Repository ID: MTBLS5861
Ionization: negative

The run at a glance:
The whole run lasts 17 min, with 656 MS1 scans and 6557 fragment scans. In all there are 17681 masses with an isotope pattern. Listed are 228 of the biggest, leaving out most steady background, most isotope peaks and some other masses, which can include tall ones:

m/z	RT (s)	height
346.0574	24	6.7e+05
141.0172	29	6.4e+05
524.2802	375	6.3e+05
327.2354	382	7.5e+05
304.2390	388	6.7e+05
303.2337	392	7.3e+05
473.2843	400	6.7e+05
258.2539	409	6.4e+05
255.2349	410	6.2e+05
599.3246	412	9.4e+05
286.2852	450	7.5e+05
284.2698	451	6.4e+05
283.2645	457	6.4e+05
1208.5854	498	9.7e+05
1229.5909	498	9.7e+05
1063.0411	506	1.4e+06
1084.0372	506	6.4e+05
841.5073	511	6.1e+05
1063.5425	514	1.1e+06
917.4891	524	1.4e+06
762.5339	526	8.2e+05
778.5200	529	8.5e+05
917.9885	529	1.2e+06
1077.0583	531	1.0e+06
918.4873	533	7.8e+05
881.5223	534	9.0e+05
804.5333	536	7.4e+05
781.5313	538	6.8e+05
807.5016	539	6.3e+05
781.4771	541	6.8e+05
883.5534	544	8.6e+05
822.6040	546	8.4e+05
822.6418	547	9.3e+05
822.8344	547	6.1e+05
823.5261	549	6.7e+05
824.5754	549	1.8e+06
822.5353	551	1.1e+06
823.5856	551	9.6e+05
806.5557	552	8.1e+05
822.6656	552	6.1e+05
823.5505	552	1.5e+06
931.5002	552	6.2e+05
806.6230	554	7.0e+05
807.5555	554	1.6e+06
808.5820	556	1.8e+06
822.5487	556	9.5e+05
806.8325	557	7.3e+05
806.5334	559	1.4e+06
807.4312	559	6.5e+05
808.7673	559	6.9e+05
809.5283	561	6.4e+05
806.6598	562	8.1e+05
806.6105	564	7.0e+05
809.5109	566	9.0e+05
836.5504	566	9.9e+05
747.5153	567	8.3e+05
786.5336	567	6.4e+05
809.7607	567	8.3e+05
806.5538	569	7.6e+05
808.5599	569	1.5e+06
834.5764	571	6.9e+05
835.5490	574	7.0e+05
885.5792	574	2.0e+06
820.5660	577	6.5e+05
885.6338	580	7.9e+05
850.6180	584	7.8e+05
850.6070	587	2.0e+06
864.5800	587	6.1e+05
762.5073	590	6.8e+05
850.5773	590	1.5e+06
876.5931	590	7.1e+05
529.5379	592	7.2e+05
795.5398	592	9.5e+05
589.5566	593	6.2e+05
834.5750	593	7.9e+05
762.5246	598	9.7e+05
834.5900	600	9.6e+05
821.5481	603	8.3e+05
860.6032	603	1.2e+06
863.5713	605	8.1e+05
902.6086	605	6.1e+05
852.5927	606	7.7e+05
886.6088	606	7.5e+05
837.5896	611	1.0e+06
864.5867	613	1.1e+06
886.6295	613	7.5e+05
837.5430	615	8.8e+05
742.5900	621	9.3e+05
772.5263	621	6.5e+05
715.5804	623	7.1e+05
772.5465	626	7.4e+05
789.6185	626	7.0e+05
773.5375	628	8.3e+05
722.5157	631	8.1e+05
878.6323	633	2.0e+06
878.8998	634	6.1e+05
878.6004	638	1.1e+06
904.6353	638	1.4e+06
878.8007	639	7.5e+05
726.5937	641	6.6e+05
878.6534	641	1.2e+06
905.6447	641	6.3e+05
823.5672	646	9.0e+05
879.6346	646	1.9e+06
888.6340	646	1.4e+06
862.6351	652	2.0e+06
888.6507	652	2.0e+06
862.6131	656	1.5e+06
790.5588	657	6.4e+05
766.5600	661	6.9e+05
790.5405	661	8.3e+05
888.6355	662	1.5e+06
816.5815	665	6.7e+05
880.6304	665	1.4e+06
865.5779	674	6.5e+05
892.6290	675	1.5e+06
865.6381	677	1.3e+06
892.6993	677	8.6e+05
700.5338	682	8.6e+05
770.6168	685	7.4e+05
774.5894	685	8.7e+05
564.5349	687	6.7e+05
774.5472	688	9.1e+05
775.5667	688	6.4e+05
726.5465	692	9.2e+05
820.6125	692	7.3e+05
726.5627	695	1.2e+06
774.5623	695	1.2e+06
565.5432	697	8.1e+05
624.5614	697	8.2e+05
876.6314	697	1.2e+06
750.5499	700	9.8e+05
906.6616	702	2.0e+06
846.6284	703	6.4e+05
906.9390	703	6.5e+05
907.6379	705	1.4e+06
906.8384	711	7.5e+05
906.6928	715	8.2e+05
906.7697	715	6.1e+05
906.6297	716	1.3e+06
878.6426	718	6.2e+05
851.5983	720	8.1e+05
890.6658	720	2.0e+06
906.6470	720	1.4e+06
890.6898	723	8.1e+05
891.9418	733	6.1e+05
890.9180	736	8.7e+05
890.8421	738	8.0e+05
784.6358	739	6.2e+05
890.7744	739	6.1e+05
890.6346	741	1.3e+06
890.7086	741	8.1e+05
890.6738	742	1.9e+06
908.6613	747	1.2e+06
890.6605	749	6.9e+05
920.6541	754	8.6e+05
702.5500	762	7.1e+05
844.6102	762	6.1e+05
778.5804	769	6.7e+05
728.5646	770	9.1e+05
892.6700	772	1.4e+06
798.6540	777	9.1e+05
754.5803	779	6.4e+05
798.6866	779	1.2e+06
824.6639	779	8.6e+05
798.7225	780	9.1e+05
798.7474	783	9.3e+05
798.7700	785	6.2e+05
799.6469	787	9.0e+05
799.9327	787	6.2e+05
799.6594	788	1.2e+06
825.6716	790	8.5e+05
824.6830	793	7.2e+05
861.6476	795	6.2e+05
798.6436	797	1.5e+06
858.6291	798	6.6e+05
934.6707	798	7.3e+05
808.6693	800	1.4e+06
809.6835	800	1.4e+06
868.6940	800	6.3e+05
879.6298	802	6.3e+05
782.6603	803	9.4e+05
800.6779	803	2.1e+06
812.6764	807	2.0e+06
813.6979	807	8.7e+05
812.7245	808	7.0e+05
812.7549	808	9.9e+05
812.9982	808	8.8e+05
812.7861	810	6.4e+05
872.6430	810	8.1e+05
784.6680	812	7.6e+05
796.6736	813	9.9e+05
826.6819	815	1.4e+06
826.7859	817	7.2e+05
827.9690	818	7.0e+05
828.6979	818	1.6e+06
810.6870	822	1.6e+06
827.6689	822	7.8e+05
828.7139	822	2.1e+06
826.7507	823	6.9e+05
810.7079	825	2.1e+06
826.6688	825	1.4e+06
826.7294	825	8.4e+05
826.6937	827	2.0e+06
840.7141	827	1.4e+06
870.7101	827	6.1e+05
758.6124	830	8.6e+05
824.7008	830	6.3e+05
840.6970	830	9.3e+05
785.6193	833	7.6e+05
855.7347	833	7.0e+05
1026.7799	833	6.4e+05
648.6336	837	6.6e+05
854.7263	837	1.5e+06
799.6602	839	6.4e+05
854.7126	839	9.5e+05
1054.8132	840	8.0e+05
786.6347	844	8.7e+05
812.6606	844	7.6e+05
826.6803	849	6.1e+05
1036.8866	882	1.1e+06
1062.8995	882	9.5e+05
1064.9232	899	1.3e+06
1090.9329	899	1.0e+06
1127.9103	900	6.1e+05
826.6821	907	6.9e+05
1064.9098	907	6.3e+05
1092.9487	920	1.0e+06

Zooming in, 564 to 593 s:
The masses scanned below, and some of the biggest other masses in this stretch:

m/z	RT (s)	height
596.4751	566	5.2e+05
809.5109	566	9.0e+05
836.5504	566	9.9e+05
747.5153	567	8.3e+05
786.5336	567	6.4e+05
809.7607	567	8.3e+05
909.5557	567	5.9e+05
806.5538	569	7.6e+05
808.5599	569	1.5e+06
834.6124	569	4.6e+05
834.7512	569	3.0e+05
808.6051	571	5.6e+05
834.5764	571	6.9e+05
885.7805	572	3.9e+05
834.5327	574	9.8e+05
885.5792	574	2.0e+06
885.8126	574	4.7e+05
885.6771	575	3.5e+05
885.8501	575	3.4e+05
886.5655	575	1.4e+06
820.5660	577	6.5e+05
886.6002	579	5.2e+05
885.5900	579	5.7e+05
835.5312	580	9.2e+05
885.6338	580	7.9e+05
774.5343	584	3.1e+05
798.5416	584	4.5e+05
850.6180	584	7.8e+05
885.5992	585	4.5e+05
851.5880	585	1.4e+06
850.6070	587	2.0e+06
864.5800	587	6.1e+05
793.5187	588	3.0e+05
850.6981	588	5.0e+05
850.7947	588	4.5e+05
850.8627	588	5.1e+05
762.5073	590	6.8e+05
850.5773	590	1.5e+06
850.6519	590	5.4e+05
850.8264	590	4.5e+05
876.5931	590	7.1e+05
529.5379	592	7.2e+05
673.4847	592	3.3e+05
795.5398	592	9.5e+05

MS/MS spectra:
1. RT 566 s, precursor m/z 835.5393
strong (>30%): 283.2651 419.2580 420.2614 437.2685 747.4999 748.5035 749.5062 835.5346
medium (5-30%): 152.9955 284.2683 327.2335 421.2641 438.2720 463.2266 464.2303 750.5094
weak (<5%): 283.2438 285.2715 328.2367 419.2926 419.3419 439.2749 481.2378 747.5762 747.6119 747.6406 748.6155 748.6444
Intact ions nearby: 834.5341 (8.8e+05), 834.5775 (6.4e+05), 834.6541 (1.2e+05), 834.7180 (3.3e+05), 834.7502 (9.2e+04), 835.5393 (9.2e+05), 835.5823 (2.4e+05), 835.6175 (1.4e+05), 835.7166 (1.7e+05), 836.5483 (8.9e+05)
Likely the lipid PS 40:6 (C46H78NO10P, [M-H]-). What was isolated is the M+1 isotope of that ion. The spectrum may be mixed.

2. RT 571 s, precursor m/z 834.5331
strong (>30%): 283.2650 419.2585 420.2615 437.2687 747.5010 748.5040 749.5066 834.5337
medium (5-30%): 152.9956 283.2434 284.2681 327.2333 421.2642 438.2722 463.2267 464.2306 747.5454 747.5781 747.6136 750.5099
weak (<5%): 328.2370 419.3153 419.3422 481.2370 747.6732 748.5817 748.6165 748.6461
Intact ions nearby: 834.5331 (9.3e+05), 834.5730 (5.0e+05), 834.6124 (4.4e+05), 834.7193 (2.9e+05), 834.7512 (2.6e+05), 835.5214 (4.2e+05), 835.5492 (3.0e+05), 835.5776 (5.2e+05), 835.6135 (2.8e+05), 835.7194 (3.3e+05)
Lipid PS 40:6 (C46H78NO10P, [M-H]-); chains and positions are not fixed.
Fragment ions: 152.9956: C3H6O5P- | 283.2434: C21H31- | 283.2650: C18H35O2- | 419.3153: C26H43O4- | 463.2267: C25H36O6P- | 481.2370: C25H38O7P- | 834.5337: C46H77NO10P- (precursor)

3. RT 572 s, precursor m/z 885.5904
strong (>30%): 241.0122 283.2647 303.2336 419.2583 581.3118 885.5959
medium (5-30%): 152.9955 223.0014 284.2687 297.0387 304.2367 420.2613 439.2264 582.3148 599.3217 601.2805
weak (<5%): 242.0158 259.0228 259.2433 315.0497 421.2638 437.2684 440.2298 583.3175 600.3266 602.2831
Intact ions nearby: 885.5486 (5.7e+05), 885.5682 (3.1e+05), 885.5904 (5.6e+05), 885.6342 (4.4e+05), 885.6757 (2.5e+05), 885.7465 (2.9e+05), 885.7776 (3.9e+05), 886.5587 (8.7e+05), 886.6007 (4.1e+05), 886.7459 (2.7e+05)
Best ion formula, uncertain: C48H86O12P-. The spectrum may be mixed.
Fragment ions: 152.9955: C3H6O5P- | 223.0014: C6H8O7P- | 259.2433: C19H31- | 283.2647: C18H35O2- | 303.2336: C20H31O2- | 581.3118: C27H50O11P- | 599.3217: C27H52O12P- | 601.2805: C29H46O11P- | 885.5959: C48H86O12P- (precursor)

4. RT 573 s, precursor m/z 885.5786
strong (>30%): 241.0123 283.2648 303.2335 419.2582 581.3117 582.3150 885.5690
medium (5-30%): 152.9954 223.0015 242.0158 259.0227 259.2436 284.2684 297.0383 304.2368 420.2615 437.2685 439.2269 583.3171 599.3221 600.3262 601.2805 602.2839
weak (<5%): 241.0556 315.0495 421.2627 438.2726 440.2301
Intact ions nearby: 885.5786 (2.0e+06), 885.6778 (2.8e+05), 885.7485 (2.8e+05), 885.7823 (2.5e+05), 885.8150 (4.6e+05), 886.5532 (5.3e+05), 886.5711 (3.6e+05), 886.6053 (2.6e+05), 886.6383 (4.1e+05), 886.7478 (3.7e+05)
C48H85O12S- fits the precursor's mass; [M-H]- of C48H86O12S. Structure not assigned.
Fragment ions: 259.2436: C19H31- | 283.2648: C18H35O2- | 303.2335: C20H31O2- | 419.2582: C28H35O3- | 437.2685: C28H37O4- | 439.2269: C30H31O3- | 581.3117: C31H49O8S- | 599.3221: C31H51O9S- | 885.5690: C48H85O12S- (precursor)

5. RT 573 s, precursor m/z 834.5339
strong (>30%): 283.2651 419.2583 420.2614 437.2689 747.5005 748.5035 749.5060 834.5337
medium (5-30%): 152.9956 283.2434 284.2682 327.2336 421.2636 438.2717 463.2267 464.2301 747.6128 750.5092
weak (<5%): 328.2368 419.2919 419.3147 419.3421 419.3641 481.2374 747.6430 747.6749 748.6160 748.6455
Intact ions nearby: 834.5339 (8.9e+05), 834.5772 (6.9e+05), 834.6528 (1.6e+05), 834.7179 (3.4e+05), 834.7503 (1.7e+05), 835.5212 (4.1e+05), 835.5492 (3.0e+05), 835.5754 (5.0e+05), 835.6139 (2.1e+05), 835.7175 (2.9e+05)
Lipid PS 40:6 (C46H78NO10P, [M-H]-); chains and positions are not fixed.
Fragment ions: 152.9956: C3H6O5P- | 283.2434: C21H31- | 283.2651: C18H35O2- | 463.2267: C25H36O6P- | 834.5337: C46H77NO10P- (precursor)

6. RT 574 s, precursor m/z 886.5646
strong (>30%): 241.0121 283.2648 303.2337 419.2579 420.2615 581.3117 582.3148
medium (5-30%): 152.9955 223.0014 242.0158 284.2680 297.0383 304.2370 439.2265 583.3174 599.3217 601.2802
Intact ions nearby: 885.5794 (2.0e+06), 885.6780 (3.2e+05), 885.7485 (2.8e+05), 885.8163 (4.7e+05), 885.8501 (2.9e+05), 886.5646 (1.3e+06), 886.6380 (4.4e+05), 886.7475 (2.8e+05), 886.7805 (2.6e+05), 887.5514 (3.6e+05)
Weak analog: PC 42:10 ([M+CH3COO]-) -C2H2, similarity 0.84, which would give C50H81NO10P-. The spectrum may be mixed.

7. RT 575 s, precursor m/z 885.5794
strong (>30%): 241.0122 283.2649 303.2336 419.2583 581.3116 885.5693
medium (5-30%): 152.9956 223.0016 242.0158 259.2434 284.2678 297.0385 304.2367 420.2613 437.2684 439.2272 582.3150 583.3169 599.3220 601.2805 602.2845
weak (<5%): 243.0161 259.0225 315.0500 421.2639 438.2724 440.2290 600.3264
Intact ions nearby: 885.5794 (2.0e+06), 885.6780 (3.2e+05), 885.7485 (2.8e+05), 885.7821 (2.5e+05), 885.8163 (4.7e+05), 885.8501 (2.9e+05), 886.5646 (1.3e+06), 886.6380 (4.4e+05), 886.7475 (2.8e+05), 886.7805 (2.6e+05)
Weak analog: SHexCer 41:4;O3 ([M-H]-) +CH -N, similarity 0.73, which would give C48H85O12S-. The spectrum may be mixed.

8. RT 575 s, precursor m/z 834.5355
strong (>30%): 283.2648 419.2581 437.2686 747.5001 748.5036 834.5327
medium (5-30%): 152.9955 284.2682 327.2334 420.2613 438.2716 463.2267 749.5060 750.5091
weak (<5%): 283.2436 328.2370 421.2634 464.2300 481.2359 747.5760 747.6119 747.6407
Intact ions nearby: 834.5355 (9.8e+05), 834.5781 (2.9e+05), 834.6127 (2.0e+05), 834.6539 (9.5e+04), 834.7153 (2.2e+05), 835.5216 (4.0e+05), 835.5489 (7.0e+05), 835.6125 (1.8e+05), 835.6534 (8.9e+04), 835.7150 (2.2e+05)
Lipid PS 40:6 (C46H78NO10P, [M-H]-); chains and positions are not fixed.
Fragment ions: 152.9955: C3H6O5P- | 283.2648: C18H35O2- | 463.2267: C25H36O6P- | 834.5327: C46H77NO10P- (precursor)

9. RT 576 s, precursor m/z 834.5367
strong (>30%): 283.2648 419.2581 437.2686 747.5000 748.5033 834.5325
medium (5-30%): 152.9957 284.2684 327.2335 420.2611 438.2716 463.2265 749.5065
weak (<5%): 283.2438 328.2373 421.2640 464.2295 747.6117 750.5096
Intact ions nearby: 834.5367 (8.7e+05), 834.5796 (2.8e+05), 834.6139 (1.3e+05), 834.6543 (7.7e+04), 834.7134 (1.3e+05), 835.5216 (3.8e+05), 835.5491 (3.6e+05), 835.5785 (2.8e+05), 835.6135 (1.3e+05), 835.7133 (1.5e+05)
phosphatidylserine; PS 18:0_22:6; C46H78NO10P; [M-H]-. Chain lengths come from the fragments; sn-positions and double-bond positions are open.
Fragment ions: 152.9957: C3H6O5P- | 283.2648: C18H35O2- | 463.2265: C25H36O6P- | 834.5325: C46H77NO10P- (precursor)

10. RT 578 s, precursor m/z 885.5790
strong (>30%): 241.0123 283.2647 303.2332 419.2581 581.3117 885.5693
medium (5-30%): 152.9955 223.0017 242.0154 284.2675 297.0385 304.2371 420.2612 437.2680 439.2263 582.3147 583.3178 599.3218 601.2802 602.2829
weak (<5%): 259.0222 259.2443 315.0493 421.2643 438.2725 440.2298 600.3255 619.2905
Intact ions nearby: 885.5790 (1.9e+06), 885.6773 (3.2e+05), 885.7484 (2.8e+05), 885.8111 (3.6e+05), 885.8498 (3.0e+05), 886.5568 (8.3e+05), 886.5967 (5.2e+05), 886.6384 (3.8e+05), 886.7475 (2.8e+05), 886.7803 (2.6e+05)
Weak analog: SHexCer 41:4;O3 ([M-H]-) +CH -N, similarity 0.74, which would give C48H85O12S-. The spectrum may be mixed.

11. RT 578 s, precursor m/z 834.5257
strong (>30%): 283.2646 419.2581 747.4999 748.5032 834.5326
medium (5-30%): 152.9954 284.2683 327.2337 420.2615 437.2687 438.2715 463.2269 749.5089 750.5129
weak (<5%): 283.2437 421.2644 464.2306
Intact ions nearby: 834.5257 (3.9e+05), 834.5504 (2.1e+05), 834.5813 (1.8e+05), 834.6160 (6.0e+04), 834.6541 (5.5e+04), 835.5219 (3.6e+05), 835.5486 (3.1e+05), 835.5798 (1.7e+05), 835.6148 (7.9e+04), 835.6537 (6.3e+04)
Ion C46H77NO10P-, likely [M-H]- of C46H78NO10P; structure open. Likely class: Glycerophospholipids.
Fragment ions: 152.9954: C3H6O5P- | 283.2646: C18H35O2- | 463.2269: C25H36O6P- | 834.5326: C46H77NO10P- (precursor)

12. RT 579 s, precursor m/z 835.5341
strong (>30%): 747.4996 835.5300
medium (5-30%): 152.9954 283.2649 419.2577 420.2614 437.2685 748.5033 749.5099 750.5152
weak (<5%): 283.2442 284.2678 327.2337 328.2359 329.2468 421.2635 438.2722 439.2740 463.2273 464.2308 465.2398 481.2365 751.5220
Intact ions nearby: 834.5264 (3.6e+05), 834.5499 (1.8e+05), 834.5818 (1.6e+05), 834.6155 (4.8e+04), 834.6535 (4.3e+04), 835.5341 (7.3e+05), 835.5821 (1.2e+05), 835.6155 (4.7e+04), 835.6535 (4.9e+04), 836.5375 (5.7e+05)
Likely the lipid PS 40:6 (C46H78NO10P, [M-H]-). What was isolated is the M+1 isotope of that ion.

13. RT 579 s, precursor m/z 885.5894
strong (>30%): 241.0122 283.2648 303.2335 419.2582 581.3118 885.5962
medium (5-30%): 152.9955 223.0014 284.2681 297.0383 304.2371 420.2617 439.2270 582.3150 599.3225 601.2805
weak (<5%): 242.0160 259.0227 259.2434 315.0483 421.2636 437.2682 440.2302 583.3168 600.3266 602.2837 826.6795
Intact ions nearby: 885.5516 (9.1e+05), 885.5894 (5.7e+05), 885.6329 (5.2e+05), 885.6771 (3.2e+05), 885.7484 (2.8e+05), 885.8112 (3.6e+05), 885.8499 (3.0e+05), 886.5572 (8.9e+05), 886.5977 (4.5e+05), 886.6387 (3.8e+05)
Best ion formula, uncertain: C48H86O12P-. The spectrum may be mixed.
Fragment ions: 152.9955: C3H6O5P- | 223.0014: C6H8O7P- | 259.2434: C19H31- | 283.2648: C18H35O2- | 303.2335: C20H31O2- | 581.3118: C27H50O11P- | 599.3225: C27H52O12P- | 601.2805: C29H46O11P- | 885.5962: C48H86O12P- (precursor)

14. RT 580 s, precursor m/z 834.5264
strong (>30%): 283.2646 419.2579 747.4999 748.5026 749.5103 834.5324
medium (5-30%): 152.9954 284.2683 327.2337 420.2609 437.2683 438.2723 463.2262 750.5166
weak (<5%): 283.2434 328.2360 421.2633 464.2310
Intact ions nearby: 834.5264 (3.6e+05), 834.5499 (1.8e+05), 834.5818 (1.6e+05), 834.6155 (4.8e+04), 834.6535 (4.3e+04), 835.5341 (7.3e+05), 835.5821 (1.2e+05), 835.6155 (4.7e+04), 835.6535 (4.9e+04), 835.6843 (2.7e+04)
Formula only (level 4): C46H78NO10P, [M-H]-.
Fragment ions: 152.9954: C3H6O5P- | 283.2646: C18H35O2- | 463.2262: C25H36O6P- | 749.5103: C43H74O8P- (C3H3NO2 lost) | 834.5324: C46H77NO10P- (precursor)

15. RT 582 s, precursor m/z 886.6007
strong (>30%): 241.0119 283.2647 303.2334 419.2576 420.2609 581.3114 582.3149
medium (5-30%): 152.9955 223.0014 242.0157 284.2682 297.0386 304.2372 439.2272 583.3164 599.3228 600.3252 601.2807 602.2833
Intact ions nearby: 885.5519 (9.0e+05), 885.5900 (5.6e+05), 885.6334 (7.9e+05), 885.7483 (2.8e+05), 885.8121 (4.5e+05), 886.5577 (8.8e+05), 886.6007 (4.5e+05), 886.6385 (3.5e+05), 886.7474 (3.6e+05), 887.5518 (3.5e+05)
Best ion formula, uncertain: C48H86O12P-. What was isolated is the M+1 isotope of that ion. The spectrum may be mixed.

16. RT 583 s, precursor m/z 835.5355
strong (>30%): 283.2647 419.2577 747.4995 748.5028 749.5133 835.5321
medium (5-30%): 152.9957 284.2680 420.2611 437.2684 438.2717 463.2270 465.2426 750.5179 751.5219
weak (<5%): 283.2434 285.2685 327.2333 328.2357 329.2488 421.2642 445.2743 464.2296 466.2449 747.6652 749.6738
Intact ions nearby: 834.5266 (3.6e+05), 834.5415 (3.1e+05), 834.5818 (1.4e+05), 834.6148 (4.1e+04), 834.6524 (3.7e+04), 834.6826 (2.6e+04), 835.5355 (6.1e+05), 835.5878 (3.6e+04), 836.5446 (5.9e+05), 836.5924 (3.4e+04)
Likely the lipid PS 40:6 (C46H78NO10P, [M-H]-). What was isolated is the M+1 isotope of that ion.

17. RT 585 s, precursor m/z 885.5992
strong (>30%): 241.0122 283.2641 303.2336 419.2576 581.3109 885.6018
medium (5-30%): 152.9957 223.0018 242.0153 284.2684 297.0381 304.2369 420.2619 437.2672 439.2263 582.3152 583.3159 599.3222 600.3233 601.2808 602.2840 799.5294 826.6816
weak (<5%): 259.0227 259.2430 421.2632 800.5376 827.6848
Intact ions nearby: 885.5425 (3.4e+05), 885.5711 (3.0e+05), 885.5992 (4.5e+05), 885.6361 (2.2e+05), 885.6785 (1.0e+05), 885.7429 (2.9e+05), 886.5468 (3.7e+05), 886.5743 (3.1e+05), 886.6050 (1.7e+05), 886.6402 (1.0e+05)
Best ion formula, uncertain: C48H86O12P-. The spectrum may be mixed.
Fragment ions: 152.9957: C3H6O5P- | 259.2430: C19H31- | 283.2641: C18H35O2- | 303.2336: C20H31O2- | 581.3109: C27H50O11P- | 599.3222: C27H52O12P- | 601.2808: C29H46O11P-

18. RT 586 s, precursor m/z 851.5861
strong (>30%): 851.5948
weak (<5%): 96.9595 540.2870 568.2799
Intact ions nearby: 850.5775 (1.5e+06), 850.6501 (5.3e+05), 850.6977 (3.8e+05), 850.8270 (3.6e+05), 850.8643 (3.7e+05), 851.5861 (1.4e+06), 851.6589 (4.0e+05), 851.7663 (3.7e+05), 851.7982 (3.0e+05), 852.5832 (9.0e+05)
A weak lead: SHexCer 38:1;O3, C44H85NO12S, [M-H]-. What was isolated is the M+1 isotope of that ion. The spectrum may be mixed.

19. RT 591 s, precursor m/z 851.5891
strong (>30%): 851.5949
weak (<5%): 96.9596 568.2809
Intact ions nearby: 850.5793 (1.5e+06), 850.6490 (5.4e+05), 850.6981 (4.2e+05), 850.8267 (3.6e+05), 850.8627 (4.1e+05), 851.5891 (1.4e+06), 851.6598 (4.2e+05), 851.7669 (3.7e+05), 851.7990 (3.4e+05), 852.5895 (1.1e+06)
A weak lead: SHexCer 38:1;O3, C44H85NO12S, [M-H]-. What was isolated is the M+1 isotope of that ion. The spectrum may be mixed.

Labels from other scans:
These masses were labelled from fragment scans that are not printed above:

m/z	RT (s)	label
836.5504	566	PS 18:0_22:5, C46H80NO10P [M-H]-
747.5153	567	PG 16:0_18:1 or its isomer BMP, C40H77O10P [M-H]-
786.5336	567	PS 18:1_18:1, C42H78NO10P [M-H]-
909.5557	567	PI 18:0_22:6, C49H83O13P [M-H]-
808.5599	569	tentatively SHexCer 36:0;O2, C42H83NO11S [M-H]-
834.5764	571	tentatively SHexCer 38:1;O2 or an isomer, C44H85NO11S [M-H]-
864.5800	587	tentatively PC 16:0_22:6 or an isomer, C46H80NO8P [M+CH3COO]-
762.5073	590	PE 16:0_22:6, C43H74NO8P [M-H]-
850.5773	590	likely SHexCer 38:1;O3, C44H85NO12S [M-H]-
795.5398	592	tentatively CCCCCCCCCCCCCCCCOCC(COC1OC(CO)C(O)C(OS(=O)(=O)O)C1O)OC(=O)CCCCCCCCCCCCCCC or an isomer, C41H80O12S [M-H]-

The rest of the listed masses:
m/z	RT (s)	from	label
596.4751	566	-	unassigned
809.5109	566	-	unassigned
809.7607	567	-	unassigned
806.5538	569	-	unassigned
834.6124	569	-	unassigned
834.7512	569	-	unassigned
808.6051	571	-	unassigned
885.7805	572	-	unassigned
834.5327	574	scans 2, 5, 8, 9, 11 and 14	PS 40:6, C46H78NO10P [M-H]-
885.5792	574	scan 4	probably C48H86O12S [M-H]-
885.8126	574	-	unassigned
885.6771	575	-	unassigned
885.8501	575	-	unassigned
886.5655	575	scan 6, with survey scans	probably an isotope peak of 885.5792
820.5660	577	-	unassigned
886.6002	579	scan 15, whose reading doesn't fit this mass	unassigned
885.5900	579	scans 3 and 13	tentatively C48H86O12P- (the spectrum may be mixed)
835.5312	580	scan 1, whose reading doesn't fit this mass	unassigned
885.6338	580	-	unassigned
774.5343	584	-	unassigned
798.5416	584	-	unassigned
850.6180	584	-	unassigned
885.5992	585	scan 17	tentatively C48H86O12P- (the spectrum may be mixed)
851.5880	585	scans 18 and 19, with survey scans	probably an isotope peak of 850.5773
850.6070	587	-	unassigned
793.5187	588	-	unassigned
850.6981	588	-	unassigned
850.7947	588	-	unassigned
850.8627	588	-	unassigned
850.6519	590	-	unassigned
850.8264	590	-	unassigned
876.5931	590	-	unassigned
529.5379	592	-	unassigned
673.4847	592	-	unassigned